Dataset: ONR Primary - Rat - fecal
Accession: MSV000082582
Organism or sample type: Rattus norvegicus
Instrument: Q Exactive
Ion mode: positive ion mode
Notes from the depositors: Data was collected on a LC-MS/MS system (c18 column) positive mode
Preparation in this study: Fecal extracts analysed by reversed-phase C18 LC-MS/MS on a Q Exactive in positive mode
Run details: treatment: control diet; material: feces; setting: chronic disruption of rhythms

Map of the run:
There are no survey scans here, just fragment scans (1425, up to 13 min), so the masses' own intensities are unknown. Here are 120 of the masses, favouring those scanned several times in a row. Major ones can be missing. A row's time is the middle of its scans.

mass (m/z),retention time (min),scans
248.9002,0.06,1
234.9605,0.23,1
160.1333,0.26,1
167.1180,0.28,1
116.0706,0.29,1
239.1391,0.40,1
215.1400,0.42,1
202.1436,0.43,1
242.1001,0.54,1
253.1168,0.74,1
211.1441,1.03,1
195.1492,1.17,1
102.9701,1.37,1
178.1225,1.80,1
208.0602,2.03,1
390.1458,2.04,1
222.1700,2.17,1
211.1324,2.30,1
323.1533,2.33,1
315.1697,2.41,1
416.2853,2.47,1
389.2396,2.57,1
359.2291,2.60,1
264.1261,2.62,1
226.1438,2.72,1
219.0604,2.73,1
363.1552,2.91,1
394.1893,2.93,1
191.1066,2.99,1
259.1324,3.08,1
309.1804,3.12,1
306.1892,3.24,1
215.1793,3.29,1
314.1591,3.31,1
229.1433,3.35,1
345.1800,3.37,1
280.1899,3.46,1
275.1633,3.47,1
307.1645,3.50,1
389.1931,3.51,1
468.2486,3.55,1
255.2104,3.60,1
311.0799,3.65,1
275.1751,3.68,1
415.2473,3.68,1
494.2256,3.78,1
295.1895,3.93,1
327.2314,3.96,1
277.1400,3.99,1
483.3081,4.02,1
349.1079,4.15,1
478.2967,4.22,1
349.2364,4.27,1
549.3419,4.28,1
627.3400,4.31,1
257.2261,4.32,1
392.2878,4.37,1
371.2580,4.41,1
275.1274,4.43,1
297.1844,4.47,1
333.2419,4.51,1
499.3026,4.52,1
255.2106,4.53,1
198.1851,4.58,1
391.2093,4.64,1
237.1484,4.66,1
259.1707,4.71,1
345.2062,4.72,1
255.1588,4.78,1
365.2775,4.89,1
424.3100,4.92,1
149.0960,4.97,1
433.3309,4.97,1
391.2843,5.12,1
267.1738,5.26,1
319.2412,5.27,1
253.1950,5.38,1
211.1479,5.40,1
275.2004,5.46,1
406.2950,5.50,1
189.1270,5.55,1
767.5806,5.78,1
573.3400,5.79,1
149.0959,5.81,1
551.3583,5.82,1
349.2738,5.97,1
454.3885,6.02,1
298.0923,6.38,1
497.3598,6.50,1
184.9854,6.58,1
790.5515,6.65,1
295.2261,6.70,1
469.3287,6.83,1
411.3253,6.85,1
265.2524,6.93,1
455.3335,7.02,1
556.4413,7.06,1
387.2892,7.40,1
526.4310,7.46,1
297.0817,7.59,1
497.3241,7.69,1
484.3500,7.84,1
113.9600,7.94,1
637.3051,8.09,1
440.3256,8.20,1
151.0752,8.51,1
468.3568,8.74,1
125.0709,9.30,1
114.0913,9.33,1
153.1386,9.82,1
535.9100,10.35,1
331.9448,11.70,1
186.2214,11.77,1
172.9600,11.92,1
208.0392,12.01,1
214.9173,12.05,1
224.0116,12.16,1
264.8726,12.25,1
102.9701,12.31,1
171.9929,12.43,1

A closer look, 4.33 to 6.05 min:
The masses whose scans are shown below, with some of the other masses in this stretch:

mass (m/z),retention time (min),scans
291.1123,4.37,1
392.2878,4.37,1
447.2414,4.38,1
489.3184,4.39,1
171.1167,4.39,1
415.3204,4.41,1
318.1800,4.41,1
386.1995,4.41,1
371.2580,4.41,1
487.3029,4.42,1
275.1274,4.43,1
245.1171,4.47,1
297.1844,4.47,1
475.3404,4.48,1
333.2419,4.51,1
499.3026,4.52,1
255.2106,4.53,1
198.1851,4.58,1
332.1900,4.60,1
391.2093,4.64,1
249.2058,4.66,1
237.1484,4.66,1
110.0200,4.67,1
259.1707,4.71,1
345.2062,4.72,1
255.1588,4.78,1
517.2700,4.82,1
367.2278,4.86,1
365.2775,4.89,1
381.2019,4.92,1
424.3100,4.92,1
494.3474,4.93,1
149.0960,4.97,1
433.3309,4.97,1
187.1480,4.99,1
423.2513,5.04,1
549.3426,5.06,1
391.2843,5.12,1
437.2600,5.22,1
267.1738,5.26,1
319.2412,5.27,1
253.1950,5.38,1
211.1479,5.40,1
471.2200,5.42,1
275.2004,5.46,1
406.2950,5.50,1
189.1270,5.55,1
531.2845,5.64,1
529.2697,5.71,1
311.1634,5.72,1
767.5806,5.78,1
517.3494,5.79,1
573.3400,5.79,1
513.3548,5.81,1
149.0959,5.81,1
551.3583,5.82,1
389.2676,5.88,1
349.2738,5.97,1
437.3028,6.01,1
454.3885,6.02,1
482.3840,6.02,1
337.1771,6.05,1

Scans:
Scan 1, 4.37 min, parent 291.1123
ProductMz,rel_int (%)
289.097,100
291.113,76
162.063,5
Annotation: Ion formula probably C18H15N2O2+. This scan alone may not settle the call.

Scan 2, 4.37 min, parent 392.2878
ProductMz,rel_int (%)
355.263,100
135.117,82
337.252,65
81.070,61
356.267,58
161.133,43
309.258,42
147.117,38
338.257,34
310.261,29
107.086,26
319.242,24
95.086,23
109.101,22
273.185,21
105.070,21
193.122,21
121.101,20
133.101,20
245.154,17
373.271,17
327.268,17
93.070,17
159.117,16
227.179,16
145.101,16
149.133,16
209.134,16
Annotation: [M+H]+ of C24H38O4; probably 12-Ketolithocholic acid, CC(CCC(=O)O)C1CCC2C3CCC4CC(O)CCC4(C)C3CC(=O)C12C or a near isomer. Likely class: Steroids and steroid derivatives. The selected precursor is its M+1 isotope peak.

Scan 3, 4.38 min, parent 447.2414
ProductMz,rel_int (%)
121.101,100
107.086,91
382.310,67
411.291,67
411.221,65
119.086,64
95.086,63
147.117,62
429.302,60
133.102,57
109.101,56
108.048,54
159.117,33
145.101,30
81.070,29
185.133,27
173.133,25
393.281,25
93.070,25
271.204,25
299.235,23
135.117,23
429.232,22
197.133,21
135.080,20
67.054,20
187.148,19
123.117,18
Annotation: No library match. No confident formula. Mass differences fit H2O to 429.232, 2 H2O to 411.221. By mass alone: 173.133 C13H17+, 159.117 C12H15+, 147.117 C11H15+, 145.101 C11H13+, 135.117 C10H15+, 135.080 C9H11O+, 133.102 C10H13+, 123.117 C9H15+, 121.101 C9H13+, 119.086 C9H11+, 109.101 C8H13+, 107.086 C8H11+, 95.086 C7H11+, 93.070 C7H9+, 81.070 C6H9+, 67.054 C5H7+.

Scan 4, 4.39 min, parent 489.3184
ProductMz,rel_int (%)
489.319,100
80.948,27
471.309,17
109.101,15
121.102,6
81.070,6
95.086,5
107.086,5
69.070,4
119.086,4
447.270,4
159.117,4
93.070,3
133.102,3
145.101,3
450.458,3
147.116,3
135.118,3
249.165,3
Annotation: Ion C27H46NaO6+, likely [M+Na]+ of C27H46O6; structure open.
Peak assignments: 489.319: C27H46NaO6+ precursor; 471.309: C27H44NaO5+ (H2O lost); 159.117: C12H15+; 147.116: C11H15+; 145.101: C11H13+; 135.118: C10H15+; 133.102: C10H13+; 121.102: C9H13+; 119.086: C9H11+; 109.101: C8H13+; 107.086: C8H11+; 95.086: C7H11+; 93.070: C7H9+; 81.070: C6H9+; 69.070: C5H9+

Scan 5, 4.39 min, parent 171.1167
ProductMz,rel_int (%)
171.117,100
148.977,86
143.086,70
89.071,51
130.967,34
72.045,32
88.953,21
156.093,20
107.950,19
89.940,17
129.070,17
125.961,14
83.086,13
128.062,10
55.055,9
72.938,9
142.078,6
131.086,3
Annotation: The ion is C13H15+. This scan alone may not settle the call.

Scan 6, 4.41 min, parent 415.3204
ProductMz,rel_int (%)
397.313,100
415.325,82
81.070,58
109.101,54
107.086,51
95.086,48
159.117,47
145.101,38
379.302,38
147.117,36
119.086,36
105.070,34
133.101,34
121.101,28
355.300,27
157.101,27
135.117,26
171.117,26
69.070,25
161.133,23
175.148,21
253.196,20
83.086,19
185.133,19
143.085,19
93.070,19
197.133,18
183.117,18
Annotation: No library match. No confident formula. Mass differences fit C2H4O2 to 355.300. By mass alone: 171.117 C13H15+, 161.133 C12H17+, 159.117 C12H15+, 157.101 C12H13+, 147.117 C11H15+, 145.101 C11H13+, 143.085 C11H11+, 135.117 C10H15+, 133.101 C10H13+, 121.101 C9H13+, 119.086 C9H11+, 109.101 C8H13+, 107.086 C8H11+, 105.070 C8H9+, 95.086 C7H11+, 93.070 C7H9+, 83.086 C6H11+, 81.070 C6H9+, 69.070 C5H9+.

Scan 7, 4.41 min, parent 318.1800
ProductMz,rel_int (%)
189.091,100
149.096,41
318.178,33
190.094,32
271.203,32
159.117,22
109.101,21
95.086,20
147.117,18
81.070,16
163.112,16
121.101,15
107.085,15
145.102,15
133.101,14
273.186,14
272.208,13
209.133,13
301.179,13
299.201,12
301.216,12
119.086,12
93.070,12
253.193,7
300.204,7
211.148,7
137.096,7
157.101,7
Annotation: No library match. No confident formula. By mass alone: 163.112 C11H15O+, 159.117 C12H15+, 157.101 C12H13+, 149.096 C10H13O+, 147.117 C11H15+, 145.102 C11H13+, 137.096 C9H13O+, 133.101 C10H13+, 121.101 C9H13+, 119.086 C9H11+, 109.101 C8H13+, 107.085 C8H11+, 95.086 C7H11+, 93.070 C7H9+, 81.070 C6H9+.

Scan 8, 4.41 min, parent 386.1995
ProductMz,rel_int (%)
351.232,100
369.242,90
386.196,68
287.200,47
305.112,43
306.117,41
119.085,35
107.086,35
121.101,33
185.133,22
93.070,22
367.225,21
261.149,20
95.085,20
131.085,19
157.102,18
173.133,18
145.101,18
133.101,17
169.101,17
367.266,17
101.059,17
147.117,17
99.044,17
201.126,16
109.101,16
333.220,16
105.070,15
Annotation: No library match. No confident formula. By mass alone: 173.133 C13H17+, 169.101 C13H13+, 147.117 C11H15+, 145.101 C11H13+, 133.101 C10H13+, 131.085 C10H11+, 121.101 C9H13+, 119.085 C9H11+, 109.101 C8H13+, 107.086 C8H11+, 105.070 C8H9+, 99.044 C5H7O2+, 95.085 C7H11+, 93.070 C7H9+.

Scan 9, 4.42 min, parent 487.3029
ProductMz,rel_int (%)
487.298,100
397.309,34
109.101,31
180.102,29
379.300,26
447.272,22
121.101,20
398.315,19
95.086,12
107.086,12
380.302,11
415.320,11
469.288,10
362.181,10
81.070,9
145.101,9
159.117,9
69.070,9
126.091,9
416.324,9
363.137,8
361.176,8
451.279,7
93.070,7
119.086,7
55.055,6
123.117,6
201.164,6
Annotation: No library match. No confident formula. By mass alone: 159.117 C12H15+, 145.101 C11H13+, 126.091 C7H12NO+, 123.117 C9H15+, 121.101 C9H13+, 119.086 C9H11+, 109.101 C8H13+, 107.086 C8H11+, 95.086 C7H11+, 93.070 C7H9+, 81.070 C6H9+, 69.070 C5H9+, 55.055 C4H7+.

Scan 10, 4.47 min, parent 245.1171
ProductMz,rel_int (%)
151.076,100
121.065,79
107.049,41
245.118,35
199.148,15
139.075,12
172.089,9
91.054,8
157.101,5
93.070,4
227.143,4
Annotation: [M+H]+ of C15H16O3; probably Batatasin IV, COc1cc(O)cc(CCc2ccccc2O)c1 or a near isomer. Likely class: Stilbenes.
Possible structures for C15H16O3 [M+H]+ (probability): Batatasin IV, COc1cc(O)cc(CCc2ccccc2O)c1 (40%); COc1cc(O)cc(CCc2ccc(O)cc2)c1 (23%); batatasin III, COc1cc(O)cc(CCc2cccc(O)c2)c1 (9%); none of these (28%)
Peak assignments: 245.118: C15H17O3+ precursor; 157.101: C12H13+ (C3H4O3 lost); 151.076: C9H11O2+ (C6H6O lost); 139.075: C8H11O2+ (C7H6O lost); 121.065: C8H9O+ (C7H8O2 lost); 107.049: C7H7O+ (C8H10O2 lost); 93.070: C7H9+ (C8H8O3 lost); 91.054: C7H7+ (C8H10O3 lost)

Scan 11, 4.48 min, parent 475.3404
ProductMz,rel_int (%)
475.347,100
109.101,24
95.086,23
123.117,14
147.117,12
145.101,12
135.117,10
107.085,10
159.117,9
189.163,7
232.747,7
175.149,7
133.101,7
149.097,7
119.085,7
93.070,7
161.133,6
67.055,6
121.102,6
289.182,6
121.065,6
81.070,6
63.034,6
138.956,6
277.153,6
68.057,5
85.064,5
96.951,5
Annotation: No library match. Tentative formulas, best first: C29H47O5+, score 0.57. Under C29H47O5+: fragment formulas: 161.133 C12H17+, 159.117 C12H15+, 149.097 C10H13O+, 147.117 C11H15+, 145.101 C11H13+, 135.117 C10H15+, 133.101 C10H13+, 123.117 C9H15+, 121.102 C9H13+, 121.065 C8H9O+, 119.085 C9H11+, 109.101 C8H13+, 107.085 C8H11+, 95.086 C7H11+, 93.070 C7H9+, 85.064 C5H9O+, 81.070 C6H9+, 67.055 C5H7+.

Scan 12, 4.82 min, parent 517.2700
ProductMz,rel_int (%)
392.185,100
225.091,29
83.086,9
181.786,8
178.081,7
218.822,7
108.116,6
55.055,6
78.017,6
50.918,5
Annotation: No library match. Tentative formulas, best first: C31H37N2O5+, score 0.10. By mass alone: 83.086 C6H11+, 55.055 C4H7+.

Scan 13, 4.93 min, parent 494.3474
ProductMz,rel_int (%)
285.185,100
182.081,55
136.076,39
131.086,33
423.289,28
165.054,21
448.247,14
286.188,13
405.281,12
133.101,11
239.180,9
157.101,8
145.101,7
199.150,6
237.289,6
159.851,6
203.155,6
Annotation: Ion formula probably C28H48NO6+. This ion alone may not settle the call.
Peak assignments: 423.289: C28H39O3+; 239.180: C18H23+; 182.081: C9H12NO3+; 165.054: C9H9O3+; 157.101: C12H13+; 145.101: C11H13+; 133.101: C10H13+; 131.086: C10H11+

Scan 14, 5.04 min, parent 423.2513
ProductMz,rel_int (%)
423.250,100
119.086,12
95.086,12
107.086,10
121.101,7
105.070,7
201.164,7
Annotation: Ion formula probably C25H36NaO4+. This ion alone may not settle the call.
Peak assignments: 423.250: C25H36NaO4+ precursor; 201.164: C15H21+; 121.101: C9H13+; 119.086: C9H11+; 107.086: C8H11+; 105.070: C8H9+; 95.086: C7H11+

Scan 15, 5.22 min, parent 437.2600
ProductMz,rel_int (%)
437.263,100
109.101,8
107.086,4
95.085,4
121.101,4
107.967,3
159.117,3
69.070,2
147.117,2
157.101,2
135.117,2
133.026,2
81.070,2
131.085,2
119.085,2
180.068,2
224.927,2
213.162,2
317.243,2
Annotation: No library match. Tentative formulas, best first: C18H37N4O8+, score 0.14. By mass alone: 159.117 C12H15+, 157.101 C12H13+, 147.117 C11H15+, 135.117 C10H15+, 121.101 C9H13+, 119.085 C9H11+, 109.101 C8H13+, 107.086 C8H11+, 95.085 C7H11+, 81.070 C6H9+, 69.070 C5H9+.

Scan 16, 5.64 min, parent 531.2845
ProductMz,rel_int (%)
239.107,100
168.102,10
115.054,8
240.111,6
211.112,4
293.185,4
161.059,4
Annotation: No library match. Tentative formulas, best first: C32H39N2O5+, score 0.62. Under C32H39N2O5+: assigned product ions: 293.185 C16H25N2O3+, 239.107 C16H15O2+, 211.112 C15H15O+, 168.102 C9H14NO2+, 161.059 C10H9O2+, 115.054 C9H7+.

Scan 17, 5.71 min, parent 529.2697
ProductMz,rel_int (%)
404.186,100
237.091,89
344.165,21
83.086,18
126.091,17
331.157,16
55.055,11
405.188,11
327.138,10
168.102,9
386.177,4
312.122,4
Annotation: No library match. Tentative formulas, best first: C32H37N2O5+, score 0.41. By mass alone: 168.102 C9H14NO2+, 126.091 C7H12NO+, 83.086 C6H11+, 55.055 C4H7+.

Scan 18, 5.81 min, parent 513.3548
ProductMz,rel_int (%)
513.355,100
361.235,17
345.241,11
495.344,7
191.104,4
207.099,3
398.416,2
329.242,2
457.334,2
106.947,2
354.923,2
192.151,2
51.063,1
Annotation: Ion C30H50NaO5+, likely [M+Na]+ of C30H50O5; structure open. Likely class: Prenol lipids.
Peak assignments: 513.355: C30H50NaO5+ precursor; 495.344: C30H48NaO4+ (H2O lost); 361.235: C20H34NaO4+ (C10H16O lost); 345.241: C20H34NaO3+ (C10H16O2 lost); 207.099: C10H16NaO3+; 191.104: C10H16NaO2+

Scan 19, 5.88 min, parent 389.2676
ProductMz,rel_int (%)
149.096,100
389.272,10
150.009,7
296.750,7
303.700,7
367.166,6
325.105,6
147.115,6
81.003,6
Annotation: Ion formula probably C24H37O4+.
Peak assignments: 389.272: C24H37O4+ precursor; 149.096: C10H13O+

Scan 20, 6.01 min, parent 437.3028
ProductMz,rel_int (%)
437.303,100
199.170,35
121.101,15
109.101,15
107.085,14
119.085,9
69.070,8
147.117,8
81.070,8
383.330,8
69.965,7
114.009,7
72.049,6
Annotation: Ion formula probably C27H42NaO3+. This scan alone may not settle the call.
Possible structures for C27H42O3 [M+Na]+ (probability): delta7-Dafachronic acid, CC(CCCC(C)C1CCC2C3=CCC4CC(=O)CCC4(C)C3CCC21C)C(=O)O (4%); Delta4-dafachronate, CC(CCCC(C)C1CCC2C3CCC4=CC(=O)CCC4(C)C3CCC12C)C(=O)O (4%); 20S-Hydroxycholest-4-en-3,16-dione, CC(C)CCCC(C)(O)C1C(=O)CC2C3CCC4=CC(=O)CCC4(C)C3CCC21C (3%); none of these (89%)
Peak assignments: 437.303: C27H42NaO3+ precursor; 199.170: C12H23O2+; 147.117: C11H15+; 121.101: C9H13+; 119.085: C9H11+; 109.101: C8H13+; 107.085: C8H11+; 81.070: C6H9+; 69.070: C5H9+

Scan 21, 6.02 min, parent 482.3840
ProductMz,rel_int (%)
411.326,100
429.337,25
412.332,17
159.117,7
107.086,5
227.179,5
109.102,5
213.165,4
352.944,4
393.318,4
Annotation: The ion is C28H52NO5+. Likely class: Steroids and steroid derivatives.
Peak assignments: 429.337: C28H45O3+ (2 H2O + NH3 lost); 411.326: C28H43O2+; 227.179: C17H23+; 159.117: C12H15+; 109.102: C8H13+; 107.086: C8H11+

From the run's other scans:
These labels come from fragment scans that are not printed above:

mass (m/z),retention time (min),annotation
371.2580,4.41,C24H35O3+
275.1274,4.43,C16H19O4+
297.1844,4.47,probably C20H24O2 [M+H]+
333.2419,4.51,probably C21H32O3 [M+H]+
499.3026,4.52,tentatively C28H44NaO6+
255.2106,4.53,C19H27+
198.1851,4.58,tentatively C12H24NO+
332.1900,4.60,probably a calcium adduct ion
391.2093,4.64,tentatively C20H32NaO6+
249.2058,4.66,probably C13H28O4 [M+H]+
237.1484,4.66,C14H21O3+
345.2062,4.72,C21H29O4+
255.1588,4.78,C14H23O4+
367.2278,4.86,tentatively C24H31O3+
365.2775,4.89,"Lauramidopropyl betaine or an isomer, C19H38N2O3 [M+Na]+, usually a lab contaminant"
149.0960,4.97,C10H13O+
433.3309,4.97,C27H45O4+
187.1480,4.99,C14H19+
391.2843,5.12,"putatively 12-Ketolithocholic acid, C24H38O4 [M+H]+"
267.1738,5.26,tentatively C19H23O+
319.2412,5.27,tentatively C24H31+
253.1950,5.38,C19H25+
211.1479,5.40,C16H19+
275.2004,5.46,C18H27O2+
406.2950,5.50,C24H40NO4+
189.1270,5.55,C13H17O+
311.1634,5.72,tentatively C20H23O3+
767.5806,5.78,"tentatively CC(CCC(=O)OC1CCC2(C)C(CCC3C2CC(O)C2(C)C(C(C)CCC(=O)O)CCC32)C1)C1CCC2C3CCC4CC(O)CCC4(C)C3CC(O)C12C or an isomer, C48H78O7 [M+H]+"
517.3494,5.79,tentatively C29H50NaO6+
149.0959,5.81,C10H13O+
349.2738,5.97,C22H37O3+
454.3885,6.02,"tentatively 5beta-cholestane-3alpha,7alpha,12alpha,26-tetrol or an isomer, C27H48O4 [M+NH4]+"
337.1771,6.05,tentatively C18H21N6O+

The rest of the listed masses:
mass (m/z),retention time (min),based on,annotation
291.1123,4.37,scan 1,tentatively C18H15N2O2+
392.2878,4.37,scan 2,perhaps an isotope peak of C24H39O4+
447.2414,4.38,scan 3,unknown
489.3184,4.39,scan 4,probably C27H46O6 [M+Na]+
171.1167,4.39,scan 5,probably C13H15+
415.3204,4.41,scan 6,unknown
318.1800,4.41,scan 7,unknown
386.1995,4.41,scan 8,unknown
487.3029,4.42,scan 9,unknown
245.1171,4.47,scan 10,"likely Batatasin IV or an isomer, C15H16O3 [M+H]+"
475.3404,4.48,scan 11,unknown
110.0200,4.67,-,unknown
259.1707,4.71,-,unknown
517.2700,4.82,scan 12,unknown
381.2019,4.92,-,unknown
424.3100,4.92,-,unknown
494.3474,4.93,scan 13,tentatively C28H48NO6+
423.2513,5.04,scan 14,tentatively C25H36NaO4+
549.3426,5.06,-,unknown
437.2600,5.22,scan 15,unknown
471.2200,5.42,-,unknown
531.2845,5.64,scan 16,unknown
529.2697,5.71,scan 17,unknown
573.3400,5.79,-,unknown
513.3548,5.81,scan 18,probably C30H50O5 [M+Na]+
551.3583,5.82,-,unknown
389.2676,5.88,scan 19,tentatively C24H37O4+
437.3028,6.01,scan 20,tentatively C27H42NaO3+
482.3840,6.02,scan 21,C28H52NO5+